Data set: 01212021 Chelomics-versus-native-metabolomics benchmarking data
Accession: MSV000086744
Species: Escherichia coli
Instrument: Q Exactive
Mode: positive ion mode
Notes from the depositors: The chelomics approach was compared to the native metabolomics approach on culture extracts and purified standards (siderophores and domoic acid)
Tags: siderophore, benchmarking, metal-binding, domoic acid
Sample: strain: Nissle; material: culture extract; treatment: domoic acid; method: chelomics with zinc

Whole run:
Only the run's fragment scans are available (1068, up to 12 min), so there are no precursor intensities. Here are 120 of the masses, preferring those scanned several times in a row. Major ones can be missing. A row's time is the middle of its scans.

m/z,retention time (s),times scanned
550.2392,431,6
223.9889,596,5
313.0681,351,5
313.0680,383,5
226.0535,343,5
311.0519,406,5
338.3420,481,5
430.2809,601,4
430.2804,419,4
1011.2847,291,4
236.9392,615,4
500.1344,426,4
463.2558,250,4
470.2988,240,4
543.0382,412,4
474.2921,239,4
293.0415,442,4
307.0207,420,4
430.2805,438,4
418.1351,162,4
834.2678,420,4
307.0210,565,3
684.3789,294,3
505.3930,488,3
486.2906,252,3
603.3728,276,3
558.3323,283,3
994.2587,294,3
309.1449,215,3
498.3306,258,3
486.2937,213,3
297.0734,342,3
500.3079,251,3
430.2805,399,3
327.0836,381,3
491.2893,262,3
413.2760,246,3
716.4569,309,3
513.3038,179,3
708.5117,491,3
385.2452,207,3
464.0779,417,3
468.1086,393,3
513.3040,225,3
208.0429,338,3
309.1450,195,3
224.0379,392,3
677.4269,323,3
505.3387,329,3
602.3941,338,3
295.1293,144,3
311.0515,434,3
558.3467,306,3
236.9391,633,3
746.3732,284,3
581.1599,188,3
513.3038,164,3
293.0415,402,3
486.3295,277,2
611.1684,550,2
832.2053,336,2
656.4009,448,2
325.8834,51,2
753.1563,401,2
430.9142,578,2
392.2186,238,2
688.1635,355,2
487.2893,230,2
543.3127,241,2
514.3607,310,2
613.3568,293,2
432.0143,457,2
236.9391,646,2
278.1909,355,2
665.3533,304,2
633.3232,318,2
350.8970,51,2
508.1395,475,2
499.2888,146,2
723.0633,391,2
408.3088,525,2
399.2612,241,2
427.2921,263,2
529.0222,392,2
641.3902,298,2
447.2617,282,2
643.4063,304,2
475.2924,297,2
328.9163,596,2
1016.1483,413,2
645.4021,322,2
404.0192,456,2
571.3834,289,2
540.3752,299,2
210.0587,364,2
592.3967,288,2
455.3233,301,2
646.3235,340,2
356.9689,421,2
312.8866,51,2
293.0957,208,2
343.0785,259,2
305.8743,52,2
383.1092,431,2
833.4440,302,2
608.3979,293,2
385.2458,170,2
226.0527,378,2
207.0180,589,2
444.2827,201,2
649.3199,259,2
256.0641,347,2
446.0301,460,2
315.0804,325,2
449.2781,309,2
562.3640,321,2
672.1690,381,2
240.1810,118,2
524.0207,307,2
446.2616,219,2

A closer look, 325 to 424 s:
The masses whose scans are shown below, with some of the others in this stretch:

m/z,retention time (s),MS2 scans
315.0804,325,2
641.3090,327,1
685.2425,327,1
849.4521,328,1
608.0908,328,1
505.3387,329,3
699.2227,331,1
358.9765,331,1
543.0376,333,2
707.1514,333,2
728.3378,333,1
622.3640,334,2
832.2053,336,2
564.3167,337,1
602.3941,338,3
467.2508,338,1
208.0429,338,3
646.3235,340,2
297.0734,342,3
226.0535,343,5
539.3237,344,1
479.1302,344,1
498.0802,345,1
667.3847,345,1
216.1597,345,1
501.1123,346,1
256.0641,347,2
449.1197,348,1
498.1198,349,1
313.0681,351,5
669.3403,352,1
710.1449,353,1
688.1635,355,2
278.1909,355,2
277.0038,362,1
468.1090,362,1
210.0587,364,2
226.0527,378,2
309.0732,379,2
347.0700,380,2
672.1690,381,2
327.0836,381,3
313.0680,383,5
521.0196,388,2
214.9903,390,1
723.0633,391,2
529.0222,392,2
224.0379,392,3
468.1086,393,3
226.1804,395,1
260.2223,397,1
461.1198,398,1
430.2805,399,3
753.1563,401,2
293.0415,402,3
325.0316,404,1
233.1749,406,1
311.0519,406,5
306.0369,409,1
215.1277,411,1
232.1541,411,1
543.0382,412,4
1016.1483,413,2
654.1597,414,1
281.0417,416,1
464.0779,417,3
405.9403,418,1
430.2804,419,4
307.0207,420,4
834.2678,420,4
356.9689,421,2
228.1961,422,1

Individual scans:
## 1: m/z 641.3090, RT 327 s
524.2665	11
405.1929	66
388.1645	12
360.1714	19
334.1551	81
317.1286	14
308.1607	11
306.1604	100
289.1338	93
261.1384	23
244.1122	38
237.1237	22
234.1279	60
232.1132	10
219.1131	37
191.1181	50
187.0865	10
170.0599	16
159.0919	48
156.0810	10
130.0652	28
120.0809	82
Likely CC(NC(=O)C(Cc1ccccc1)NC(=O)C(C)NC(=O)C(Cc1ccccc1)NC(=O)C(N)Cc1c[nH]c2ccccc12)C(=O)O or a close isomer (C35H40N6O6, [M+H]+). Likely class: Polypeptides.
Peaks:
- m/z 120.0809 C8H10N+
- m/z 130.0652 C9H8N+
- m/z 156.0810 C11H10N+
- m/z 159.0919 C10H11N2+
- m/z 170.0599 C11H8NO+
- m/z 187.0865 C11H11N2O+
- m/z 191.1181 C11H15N2O+
- m/z 219.1131 C12H15N2O2+
- m/z 232.1132 C17H14N+
- m/z 234.1279 C17H16N+
- m/z 237.1237 C12H17N2O3+
- m/z 244.1122 C18H14N+
- m/z 261.1384 C18H17N2+
- m/z 289.1338 C19H17N2O+
- m/z 306.1604 C19H20N3O+
- m/z 308.1607 C15H22N3O4+
- m/z 317.1286 C20H17N2O2+
- m/z 334.1551 C20H20N3O2+
- m/z 360.1714 C22H22N3O2+
- m/z 405.1929 C23H25N4O3+
- m/z 524.2665 C31H34N5O3+

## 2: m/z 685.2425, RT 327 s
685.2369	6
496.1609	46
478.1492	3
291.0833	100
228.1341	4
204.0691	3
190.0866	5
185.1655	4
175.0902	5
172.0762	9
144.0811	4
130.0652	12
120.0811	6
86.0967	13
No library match. Formula: undetermined. By mass alone: 130.0652 C9H8N+, 120.0811 C8H10N+, 86.0967 C5H12N+.

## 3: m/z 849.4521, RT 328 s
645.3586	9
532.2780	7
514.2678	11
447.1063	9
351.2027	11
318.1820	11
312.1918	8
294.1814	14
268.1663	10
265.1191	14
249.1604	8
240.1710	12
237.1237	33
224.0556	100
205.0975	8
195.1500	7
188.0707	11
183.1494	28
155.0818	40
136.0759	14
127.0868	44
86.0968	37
Likely formula C43H60N8O10 ([M+H]+, ion C43H61N8O10+). Likely class: Polypeptides.
Peaks:
- m/z 86.0968 C5H12N+
- m/z 127.0868 C6H11N2O+
- m/z 136.0759 C8H10NO+
- m/z 155.0818 C7H11N2O2+
- m/z 183.1494 C10H19N2O+
- m/z 188.0707 C11H10NO2+
- m/z 195.1500 C11H19N2O+
- m/z 205.0975 C11H13N2O2+
- m/z 224.0556 C10H10NO5+
- m/z 237.1237 C12H17N2O3+
- m/z 240.1710 C12H22N3O2+
- m/z 249.1604 C14H21N2O2+
- m/z 268.1663 C13H22N3O3+
- m/z 294.1814 C15H24N3O3+
- m/z 312.1918 C15H26N3O4+
- m/z 318.1820 C17H24N3O3+
- m/z 514.2678 C26H36N5O6+
- m/z 532.2780 C26H38N5O7+

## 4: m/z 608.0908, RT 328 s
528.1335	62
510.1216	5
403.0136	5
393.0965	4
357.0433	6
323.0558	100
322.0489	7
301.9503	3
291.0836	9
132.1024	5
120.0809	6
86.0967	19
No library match. Ranked ion formulas (unconfirmed): C17H28N3O17P2+ 0.16. Precursor loses SO3 to 528.1335. By mass alone: 120.0809 C8H10N+, 86.0967 C5H12N+. Commonly read as 86.0967 (leucine or isoleucine immonium), though other structures fit.

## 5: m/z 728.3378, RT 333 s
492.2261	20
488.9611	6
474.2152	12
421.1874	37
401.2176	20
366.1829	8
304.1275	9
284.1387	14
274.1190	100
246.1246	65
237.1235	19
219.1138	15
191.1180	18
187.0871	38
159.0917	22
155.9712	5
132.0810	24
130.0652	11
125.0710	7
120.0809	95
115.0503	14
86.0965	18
Tentative composition C33H46N9O10+.
Peaks:
- m/z 86.0965 C5H12N+
- m/z 115.0503 C4H7N2O2+
- m/z 120.0809 C8H10N+
- m/z 125.0710 C6H9N2O+
- m/z 130.0652 C9H8N+
- m/z 132.0810 C9H10N+
- m/z 159.0917 C10H11N2+
- m/z 187.0871 C11H11N2O+
- m/z 191.1180 C11H15N2O+
- m/z 219.1138 C12H15N2O2+
- m/z 237.1235 C12H17N2O3+
- m/z 246.1246 C13H16N3O2+
- m/z 274.1190 C14H16N3O3+
- m/z 304.1275 C11H14N9O2+
- m/z 474.2152 C26H28N5O4+

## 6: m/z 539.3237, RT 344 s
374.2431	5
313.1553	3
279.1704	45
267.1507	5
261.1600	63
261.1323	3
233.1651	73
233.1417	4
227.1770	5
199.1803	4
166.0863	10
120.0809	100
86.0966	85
Likely formula C30H42N4O5 ([M+H]+, ion C30H43N4O5+). Likely class: Polypeptides.
Peaks:
- m/z 86.0966 C5H12N+
- m/z 120.0809 C8H10N+
- m/z 166.0863 C9H12NO2+
- m/z 199.1803 C11H23N2O+
- m/z 233.1651 C14H21N2O+
- m/z 261.1600 C15H21N2O2+
- m/z 267.1507 C17H19N2O+
- m/z 279.1704 C15H23N2O3+
- m/z 374.2431 C21H32N3O3+

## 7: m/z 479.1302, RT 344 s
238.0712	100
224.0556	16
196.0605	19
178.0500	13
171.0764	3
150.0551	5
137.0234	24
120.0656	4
The ion is C21H23N2O11+. Likely class: Peptidomimetics.
Peaks:
- m/z 137.0234 C7H5O3+
- m/z 150.0551 C8H8NO2+
- m/z 178.0500 C9H8NO3+
- m/z 196.0605 C9H10NO4+
- m/z 224.0556 C10H10NO5+
- m/z 238.0712 C11H12NO5+

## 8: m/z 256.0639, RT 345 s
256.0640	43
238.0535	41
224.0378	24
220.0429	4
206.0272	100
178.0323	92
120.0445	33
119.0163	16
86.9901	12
Likely formula C11H13NO4S ([M+H]+, ion C11H14NO4S+).
Peaks:
- m/z 86.9901 C3H3OS+
- m/z 119.0163 C4H7O2S+
- m/z 120.0445 C7H6NO+
- m/z 178.0323 C9H8NOS+ (loss of C2H6O3)
- m/z 206.0272 C10H8NO2S+
- m/z 224.0378 C10H10NO3S+ (loss of CH4O)
- m/z 238.0535 C11H12NO3S+ (loss of H2O)
- m/z 256.0640 precursor

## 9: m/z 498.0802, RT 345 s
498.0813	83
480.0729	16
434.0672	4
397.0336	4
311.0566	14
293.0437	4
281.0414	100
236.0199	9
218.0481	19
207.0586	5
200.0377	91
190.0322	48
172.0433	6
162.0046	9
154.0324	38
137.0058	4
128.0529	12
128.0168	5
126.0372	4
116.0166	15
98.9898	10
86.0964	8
Formula only (level 4): ion C21H17FN7O3S2+; adduct uncertain.
Peaks:
- m/z 98.9898 C4H3OS+
- m/z 116.0166 C4H6NOS+
- m/z 128.0529 C6H10NS+
- m/z 154.0324 C7H8NOS+
- m/z 190.0322 C10H8NOS+
- m/z 207.0586 C10H11N2OS+
- m/z 480.0729 C21H15FN7O2S2+ (loss of H2O)
- m/z 498.0813 precursor

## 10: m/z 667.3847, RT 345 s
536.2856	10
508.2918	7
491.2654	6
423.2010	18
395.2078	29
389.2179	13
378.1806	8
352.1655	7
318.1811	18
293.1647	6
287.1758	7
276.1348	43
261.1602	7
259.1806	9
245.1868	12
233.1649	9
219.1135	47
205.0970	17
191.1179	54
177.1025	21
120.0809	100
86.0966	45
Likely formula C35H50N6O7 ([M+H]+, ion C35H51N6O7+).
Peaks:
- m/z 86.0966 C5H12N+
- m/z 120.0809 C8H10N+
- m/z 177.1025 C10H13N2O+
- m/z 191.1179 C11H15N2O+
- m/z 205.0970 C11H13N2O2+
- m/z 219.1135 C12H15N2O2+
- m/z 233.1649 C14H21N2O+
- m/z 245.1868 C12H25N2O3+
- m/z 259.1806 C16H23N2O+
- m/z 261.1602 C15H21N2O2+
- m/z 276.1348 C14H18N3O3+
- m/z 287.1758 C17H23N2O2+
- m/z 293.1647 C19H21N2O+
- m/z 318.1811 C17H24N3O3+
- m/z 352.1655 C20H22N3O3+
- m/z 378.1806 C22H24N3O3+
- m/z 389.2179 C20H29N4O4+
- m/z 491.2654 C28H35N4O4+
- m/z 508.2918 C28H38N5O4+
- m/z 536.2856 C29H38N5O5+

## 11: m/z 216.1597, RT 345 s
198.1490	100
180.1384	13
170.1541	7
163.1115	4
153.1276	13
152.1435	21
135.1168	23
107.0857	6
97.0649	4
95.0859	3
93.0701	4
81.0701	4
Likely formula C11H21NO3 ([M+H]+, ion C11H22NO3+).
Peaks:
- m/z 97.0649 C6H9O+
- m/z 107.0857 C8H11+
- m/z 135.1168 C10H15+
- m/z 152.1435 C10H18N+ (loss of CH2O2 + H2O)
- m/z 153.1276 C10H17O+ (loss of CH5NO2)
- m/z 163.1115 C11H15O+ (loss of 2 H2O + NH3)
- m/z 170.1541 C10H20NO+ (loss of CH2O2)
- m/z 180.1384 C11H18NO+ (loss of 2 H2O)
- m/z 198.1490 C11H20NO2+ (loss of H2O)
Structure candidates for C11H21NO3 [M+H]+, most likely first:
- 11-amino-11-oxoundecanoic acid, NC(=O)CCCCCCCCCC(=O)O (in silico) 0.19
- 11-amino-2-oxoundecanoic acid, NCCCCCCCCCC(=O)C(=O)O 0.03
- something else 0.78

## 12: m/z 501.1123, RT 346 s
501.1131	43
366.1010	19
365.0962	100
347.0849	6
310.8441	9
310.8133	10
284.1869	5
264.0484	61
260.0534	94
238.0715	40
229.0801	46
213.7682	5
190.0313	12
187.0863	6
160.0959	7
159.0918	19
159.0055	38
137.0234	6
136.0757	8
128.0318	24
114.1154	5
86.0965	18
Likely formula C21H22N2O11 ([M+Na]+, ion C21H22N2NaO11+). Another ion of the same compound would help confirm this.
Peaks:
- m/z 86.0965 C5H12N+
- m/z 128.0318 C3H7NNaO3+
- m/z 136.0757 C8H10NO+
- m/z 137.0234 C7H5O3+
- m/z 159.0055 C7H4NaO3+
- m/z 159.0918 C10H11N2+
- m/z 187.0863 C11H11N2O+
- m/z 229.0801 C7H14N2NaO5+
- m/z 238.0715 C11H12NO5+
- m/z 260.0534 C11H11NNaO5+
- m/z 264.0484 C10H11NNaO6+
- m/z 347.0849 C14H16N2NaO7+
- m/z 365.0962 C14H18N2NaO8+
- m/z 501.1131 precursor

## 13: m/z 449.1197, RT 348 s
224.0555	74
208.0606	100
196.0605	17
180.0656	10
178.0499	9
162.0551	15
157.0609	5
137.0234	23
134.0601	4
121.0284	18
Likely formula C20H20N2O10 ([M+H]+, ion C20H21N2O10+). Likely class: Peptidomimetics.
Peaks:
- m/z 121.0284 C7H5O2+
- m/z 134.0601 C8H8NO+
- m/z 137.0234 C7H5O3+
- m/z 157.0609 C6H9N2O3+
- m/z 162.0551 C9H8NO2+
- m/z 178.0499 C9H8NO3+
- m/z 180.0656 C9H10NO3+
- m/z 196.0605 C9H10NO4+
- m/z 208.0606 C10H10NO4+
- m/z 224.0555 C10H10NO5+

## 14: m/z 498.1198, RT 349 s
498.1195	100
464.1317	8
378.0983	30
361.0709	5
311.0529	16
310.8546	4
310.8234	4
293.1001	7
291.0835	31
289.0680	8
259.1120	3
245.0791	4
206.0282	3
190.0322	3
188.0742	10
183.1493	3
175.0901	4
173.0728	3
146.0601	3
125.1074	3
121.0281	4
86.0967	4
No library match. Formula: undetermined. Precursor loses H2S to 464.1317. By mass alone: 125.1074 C7H13N2+, 86.0967 C5H12N+.

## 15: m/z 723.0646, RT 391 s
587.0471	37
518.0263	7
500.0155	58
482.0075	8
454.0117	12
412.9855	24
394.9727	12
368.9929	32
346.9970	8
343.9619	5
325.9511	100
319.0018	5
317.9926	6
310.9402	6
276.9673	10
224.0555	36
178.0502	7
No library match. Ranked ion formulas (unconfirmed): C24H23N2O24+ 0.10.

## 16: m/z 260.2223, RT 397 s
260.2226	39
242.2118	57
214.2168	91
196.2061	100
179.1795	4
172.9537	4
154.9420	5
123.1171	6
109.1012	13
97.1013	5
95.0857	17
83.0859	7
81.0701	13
Likely formula C14H29NO3 ([M+H]+, ion C14H30NO3+). Likely class: Carboxylic acids and derivatives.
Peaks:
- m/z 81.0701 C6H9+
- m/z 83.0859 C6H11+
- m/z 95.0857 C7H11+
- m/z 97.1013 C7H13+
- m/z 109.1012 C8H13+
- m/z 123.1171 C9H15+
- m/z 196.2061 C13H26N+ (loss of CH2O2 + H2O)
- m/z 214.2168 C13H28NO+ (loss of CH2O2)
- m/z 242.2118 C14H28NO2+ (loss of H2O)
- m/z 260.2226 precursor
Structure candidates for C14H29NO3 [M+H]+, most likely first:
- NC(CCCCCCCCCCCCO)C(=O)O (in silico) 0.09
- CCCCCCCCCCCC(O)C(N)C(=O)O (in silico) 0.08
- something else 0.83

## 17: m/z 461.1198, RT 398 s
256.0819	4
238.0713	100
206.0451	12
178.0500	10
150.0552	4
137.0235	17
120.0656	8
Likely formula C21H20N2O10 ([M+H]+, ion C21H21N2O10+). Likely class: Benzene and substituted derivatives.
Peaks:
- m/z 120.0656 C4H10NO3+
- m/z 137.0235 C7H5O3+
- m/z 178.0500 C9H8NO3+
- m/z 206.0451 C10H8NO4+
- m/z 238.0713 C11H12NO5+
Structure candidates for C21H20N2O10 [M+H]+, most likely first:
- C=C(NC(=O)c1cccc(O)c1O)C(=O)OCC(NC(=O)c1cccc(O)c1O)C(=O)OC 0.46
- O=C1CC(NC(=O)c2cccc(O)c2O)COC(=O)C(NC(=O)c2cccc(O)c2O)CO1 (in silico) 0.03
- something else 0.51

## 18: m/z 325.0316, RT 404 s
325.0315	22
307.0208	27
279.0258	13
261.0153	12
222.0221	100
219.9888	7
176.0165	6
Likely formula C13H12N2O4S2 ([M+H]+, ion C13H13N2O4S2+).
Peaks:
- m/z 176.0165 C9H6NOS+
- m/z 219.9888 C10H6NOS2+
- m/z 222.0221 C10H8NO3S+
- m/z 261.0153 C12H9N2OS2+ (loss of CH2O2 + H2O)
- m/z 279.0258 C12H11N2O2S2+ (loss of CH2O2)
- m/z 307.0208 C13H11N2O3S2+ (loss of H2O)
- m/z 325.0315 precursor
Structure candidates for C13H12N2O4S2 [M+H]+, most likely first:
- O=C(NC(CS)C(=O)O)c1csc(-c2ccccc2O)n1 (in silico) 0.18
- something else 0.82

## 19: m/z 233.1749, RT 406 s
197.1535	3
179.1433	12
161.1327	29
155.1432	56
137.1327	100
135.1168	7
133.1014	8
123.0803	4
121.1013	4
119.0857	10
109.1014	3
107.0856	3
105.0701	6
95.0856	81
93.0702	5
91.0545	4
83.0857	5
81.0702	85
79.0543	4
Likely formula C12H24O4 ([M+H]+, ion C12H25O4+).
Peaks:
- m/z 81.0702 C6H9+
- m/z 83.0857 C6H11+
- m/z 93.0702 C7H9+
- m/z 95.0856 C7H11+
- m/z 105.0701 C8H9+
- m/z 119.0857 C9H11+
- m/z 121.1013 C9H13+
- m/z 133.1014 C10H13+
- m/z 135.1168 C10H15+
- m/z 137.1327 C10H17+
- m/z 155.1432 C10H19O+ (loss of C2H6O3)
- m/z 161.1327 C12H17+
- m/z 179.1433 C12H19O+ (loss of 3 H2O)
Structure candidates for C12H24O4 [M+H]+, most likely first:
- 3,11-Dihydroxydodecanoic acid, CC(O)CCCCCCCC(O)CC(=O)O 0.04
- 3,12-dihydroxylauric acid, O=C(O)CC(O)CCCCCCCCCO 0.03
- 3,9-dihydroxydodecanoic acid, CCCC(O)CCCCCC(O)CC(=O)O 0.03
- something else 0.90

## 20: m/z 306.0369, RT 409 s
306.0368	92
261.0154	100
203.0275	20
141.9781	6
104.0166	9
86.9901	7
Likely formula C13H11N3O2S2 ([M+H]+, ion C13H12N3O2S2+). Likely class: Carboxylic acids and derivatives.
Peaks:
- m/z 86.9901 C3H3OS+
- m/z 104.0166 C3H6NOS+
- m/z 141.9781 C5H4NS2+
- m/z 203.0275 C10H7N2OS+
- m/z 261.0154 C12H9N2OS2+ (loss of CH3NO)
- m/z 306.0368 precursor

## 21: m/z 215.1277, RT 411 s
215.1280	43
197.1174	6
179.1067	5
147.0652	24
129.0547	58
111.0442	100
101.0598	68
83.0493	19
The ion is C11H19O4+.
Peaks:
- m/z 83.0493 C5H7O+
- m/z 101.0598 C5H9O2+
- m/z 111.0442 C6H7O2+
- m/z 129.0547 C6H9O3+ (loss of C5H10O)
- m/z 147.0652 C6H11O4+ (loss of C5H8)
- m/z 179.1067 C11H15O2+ (loss of 2 H2O)
- m/z 197.1174 C11H17O3+ (loss of H2O)
- m/z 215.1280 precursor

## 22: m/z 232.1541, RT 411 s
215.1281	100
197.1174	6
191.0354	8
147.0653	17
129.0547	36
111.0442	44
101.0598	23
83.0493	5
The ion is C11H22NO4+.
Peaks:
- m/z 83.0493 C5H7O+
- m/z 101.0598 C5H9O2+
- m/z 111.0442 C6H7O2+
- m/z 129.0547 C6H9O3+
- m/z 147.0653 C6H11O4+ (loss of C5H11N)
- m/z 197.1174 C11H17O3+ (loss of H2O + NH3)
- m/z 215.1281 C11H19O4+ (loss of NH3)

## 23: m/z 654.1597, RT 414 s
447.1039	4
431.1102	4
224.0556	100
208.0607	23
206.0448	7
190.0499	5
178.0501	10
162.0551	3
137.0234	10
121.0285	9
Likely formula C30H27N3O14 ([M+H]+, ion C30H28N3O14+).
Peaks:
- m/z 121.0285 C7H5O2+
- m/z 137.0234 C7H5O3+
- m/z 178.0501 C9H8NO3+
- m/z 190.0499 C10H8NO3+
- m/z 206.0448 C10H8NO4+
- m/z 208.0607 C10H10NO4+
- m/z 224.0556 C10H10NO5+
- m/z 447.1039 C20H19N2O10+

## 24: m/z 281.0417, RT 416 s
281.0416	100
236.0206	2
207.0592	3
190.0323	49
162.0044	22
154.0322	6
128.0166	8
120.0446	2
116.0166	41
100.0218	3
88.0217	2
Likely formula C12H12N2O2S2 ([M+H]+, ion C12H13N2O2S2+).
Peaks:
- m/z 100.0218 C4H6NS+
- m/z 116.0166 C4H6NOS+
- m/z 120.0446 C7H6NO+
- m/z 128.0166 C5H6NOS+
- m/z 154.0322 C7H8NOS+
- m/z 162.0044 C5H8NOS2+
- m/z 190.0323 C10H8NOS+ (loss of C2H5NOS)
- m/z 207.0592 C10H11N2OS+ (loss of C2H2OS)
- m/z 281.0416 precursor

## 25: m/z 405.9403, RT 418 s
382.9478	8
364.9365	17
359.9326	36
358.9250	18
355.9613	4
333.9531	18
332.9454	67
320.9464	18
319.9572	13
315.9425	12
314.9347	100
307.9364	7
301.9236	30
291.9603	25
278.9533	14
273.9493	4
Reads as inorganic or metal-containing ion.

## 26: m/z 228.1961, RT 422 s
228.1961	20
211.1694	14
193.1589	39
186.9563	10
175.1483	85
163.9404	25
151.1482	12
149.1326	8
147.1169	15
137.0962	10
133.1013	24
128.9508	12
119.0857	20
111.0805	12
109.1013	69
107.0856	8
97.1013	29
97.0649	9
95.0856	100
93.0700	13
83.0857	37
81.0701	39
The ion is C13H26NO2+. Likely class: Fatty Acyls.
Peaks:
- m/z 81.0701 C6H9+
- m/z 83.0857 C6H11+
- m/z 93.0700 C7H9+
- m/z 95.0856 C7H11+
- m/z 97.0649 C6H9O+
- m/z 97.1013 C7H13+
- m/z 107.0856 C8H11+
- m/z 109.1013 C8H13+
- m/z 111.0805 C7H11O+
- m/z 119.0857 C9H11+
- m/z 133.1013 C10H13+
- m/z 147.1169 C11H15+
- m/z 149.1326 C11H17+
- m/z 151.1482 C11H19+ (loss of C2H7NO2)
- m/z 175.1483 C13H19+ (loss of 2 H2O + NH3)
- m/z 193.1589 C13H21O+ (loss of H2O + NH3)
- m/z 211.1694 C13H23O2+ (loss of NH3)
- m/z 228.1961 precursor

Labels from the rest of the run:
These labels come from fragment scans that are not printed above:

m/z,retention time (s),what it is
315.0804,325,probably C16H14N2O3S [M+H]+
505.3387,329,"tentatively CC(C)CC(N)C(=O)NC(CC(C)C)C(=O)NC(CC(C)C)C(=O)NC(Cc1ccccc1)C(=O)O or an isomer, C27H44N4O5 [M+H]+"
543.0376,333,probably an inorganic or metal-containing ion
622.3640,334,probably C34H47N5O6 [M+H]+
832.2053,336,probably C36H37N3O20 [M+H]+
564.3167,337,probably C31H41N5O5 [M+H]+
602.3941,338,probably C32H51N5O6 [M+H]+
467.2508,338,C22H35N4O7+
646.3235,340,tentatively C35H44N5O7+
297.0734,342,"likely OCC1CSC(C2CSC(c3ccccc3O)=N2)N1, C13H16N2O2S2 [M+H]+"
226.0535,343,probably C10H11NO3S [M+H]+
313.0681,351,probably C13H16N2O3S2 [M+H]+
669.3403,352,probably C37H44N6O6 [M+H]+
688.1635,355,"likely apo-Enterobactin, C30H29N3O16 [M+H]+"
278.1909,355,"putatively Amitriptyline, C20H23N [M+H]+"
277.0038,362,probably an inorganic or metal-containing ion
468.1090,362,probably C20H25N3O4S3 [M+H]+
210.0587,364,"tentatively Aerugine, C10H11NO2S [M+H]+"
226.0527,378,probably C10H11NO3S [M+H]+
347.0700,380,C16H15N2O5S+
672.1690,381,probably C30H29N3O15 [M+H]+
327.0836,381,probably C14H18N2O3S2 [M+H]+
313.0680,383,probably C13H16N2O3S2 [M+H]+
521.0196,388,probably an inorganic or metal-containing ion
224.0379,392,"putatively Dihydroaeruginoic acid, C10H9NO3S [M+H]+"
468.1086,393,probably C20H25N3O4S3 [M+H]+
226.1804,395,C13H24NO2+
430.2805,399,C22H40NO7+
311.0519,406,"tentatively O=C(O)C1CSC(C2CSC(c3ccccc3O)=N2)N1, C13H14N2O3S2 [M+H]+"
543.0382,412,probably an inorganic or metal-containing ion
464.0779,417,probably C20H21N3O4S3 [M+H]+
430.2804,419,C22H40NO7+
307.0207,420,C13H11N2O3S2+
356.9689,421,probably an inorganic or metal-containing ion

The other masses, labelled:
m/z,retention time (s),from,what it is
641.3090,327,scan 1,"likely CC(NC(=O)C(Cc1ccccc1)NC(=O)C(C)NC(=O)C(Cc1ccccc1)NC(=O)C(N)Cc1c[nH]c2ccccc12)C(=O)O or an isomer, C35H40N6O6 [M+H]+"
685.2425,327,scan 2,unknown
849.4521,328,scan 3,probably C43H60N8O10 [M+H]+
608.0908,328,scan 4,unknown
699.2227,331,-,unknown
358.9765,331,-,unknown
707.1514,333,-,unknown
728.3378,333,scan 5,tentatively C33H46N9O10+
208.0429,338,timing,probably [M+H-H2O]+ of the molecule that gives 226.0535 (C10H11NO3S)
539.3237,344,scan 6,probably C30H42N4O5 [M+H]+
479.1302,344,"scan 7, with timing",probably [M+H]+ of the molecule that gives 501.1123 (C21H22N2O11)
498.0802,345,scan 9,C21H17FN7O3S2+
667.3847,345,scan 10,probably C35H50N6O7 [M+H]+
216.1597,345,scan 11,probably C11H21NO3 [M+H]+
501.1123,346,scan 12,probably C21H22N2O11 [M+Na]+
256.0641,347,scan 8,probably C11H13NO4S [M+H]+
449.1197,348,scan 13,probably C20H20N2O10 [M+H]+
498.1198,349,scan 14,unknown
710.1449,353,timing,probably [M+Na]+ of the molecule that gives 688.1635 (likely apo-Enterobactin)
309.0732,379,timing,probably [M+H-H2O]+ of the molecule that gives 327.0836 (C14H18N2O3S2)
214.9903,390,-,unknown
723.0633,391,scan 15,unknown
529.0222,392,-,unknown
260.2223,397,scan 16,probably C14H29NO3 [M+H]+
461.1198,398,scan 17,probably C21H20N2O10 [M+H]+
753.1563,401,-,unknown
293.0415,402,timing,probably [M+H-H2O]+ of the molecule that gives 311.0519 (tentatively O=C(O)C1CSC(C2CSC(c3ccccc3O)=N2)N1)
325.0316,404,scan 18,probably C13H12N2O4S2 [M+H]+
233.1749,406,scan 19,probably C12H24O4 [M+H]+
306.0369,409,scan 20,probably C13H11N3O2S2 [M+H]+
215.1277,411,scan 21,C11H19O4+
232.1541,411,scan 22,C11H22NO4+
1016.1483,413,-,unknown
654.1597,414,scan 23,probably C30H27N3O14 [M+H]+
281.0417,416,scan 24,probably C12H12N2O2S2 [M+H]+
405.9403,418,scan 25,probably an inorganic or metal-containing ion
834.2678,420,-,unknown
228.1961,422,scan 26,C13H26NO2+

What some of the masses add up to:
- At 343 s, 2 masses probably come from one molecule, C10H11NO3S: 226.0535 [M+H]+ and 208.0429 [M+H-H2O]+.
- At 346 s, 2 masses probably come from one molecule, C21H22N2O11: 501.1123 [M+Na]+ and 479.1302 [M+H]+.
- At 355 s, 2 masses probably come from one molecule, likely apo-Enterobactin (C30H29N3O16): 688.1635 [M+H]+ and 710.1449 [M+Na]+.
- At 381 s, 2 masses probably come from one molecule, C14H18N2O3S2: 327.0836 [M+H]+ and 309.0732 [M+H-H2O]+.
- At 406 s, 2 masses probably come from one molecule, tentatively O=C(O)C1CSC(C2CSC(c3ccccc3O)=N2)N1 (C13H14N2O3S2): 311.0519 [M+H]+ and 293.0415 [M+H-H2O]+.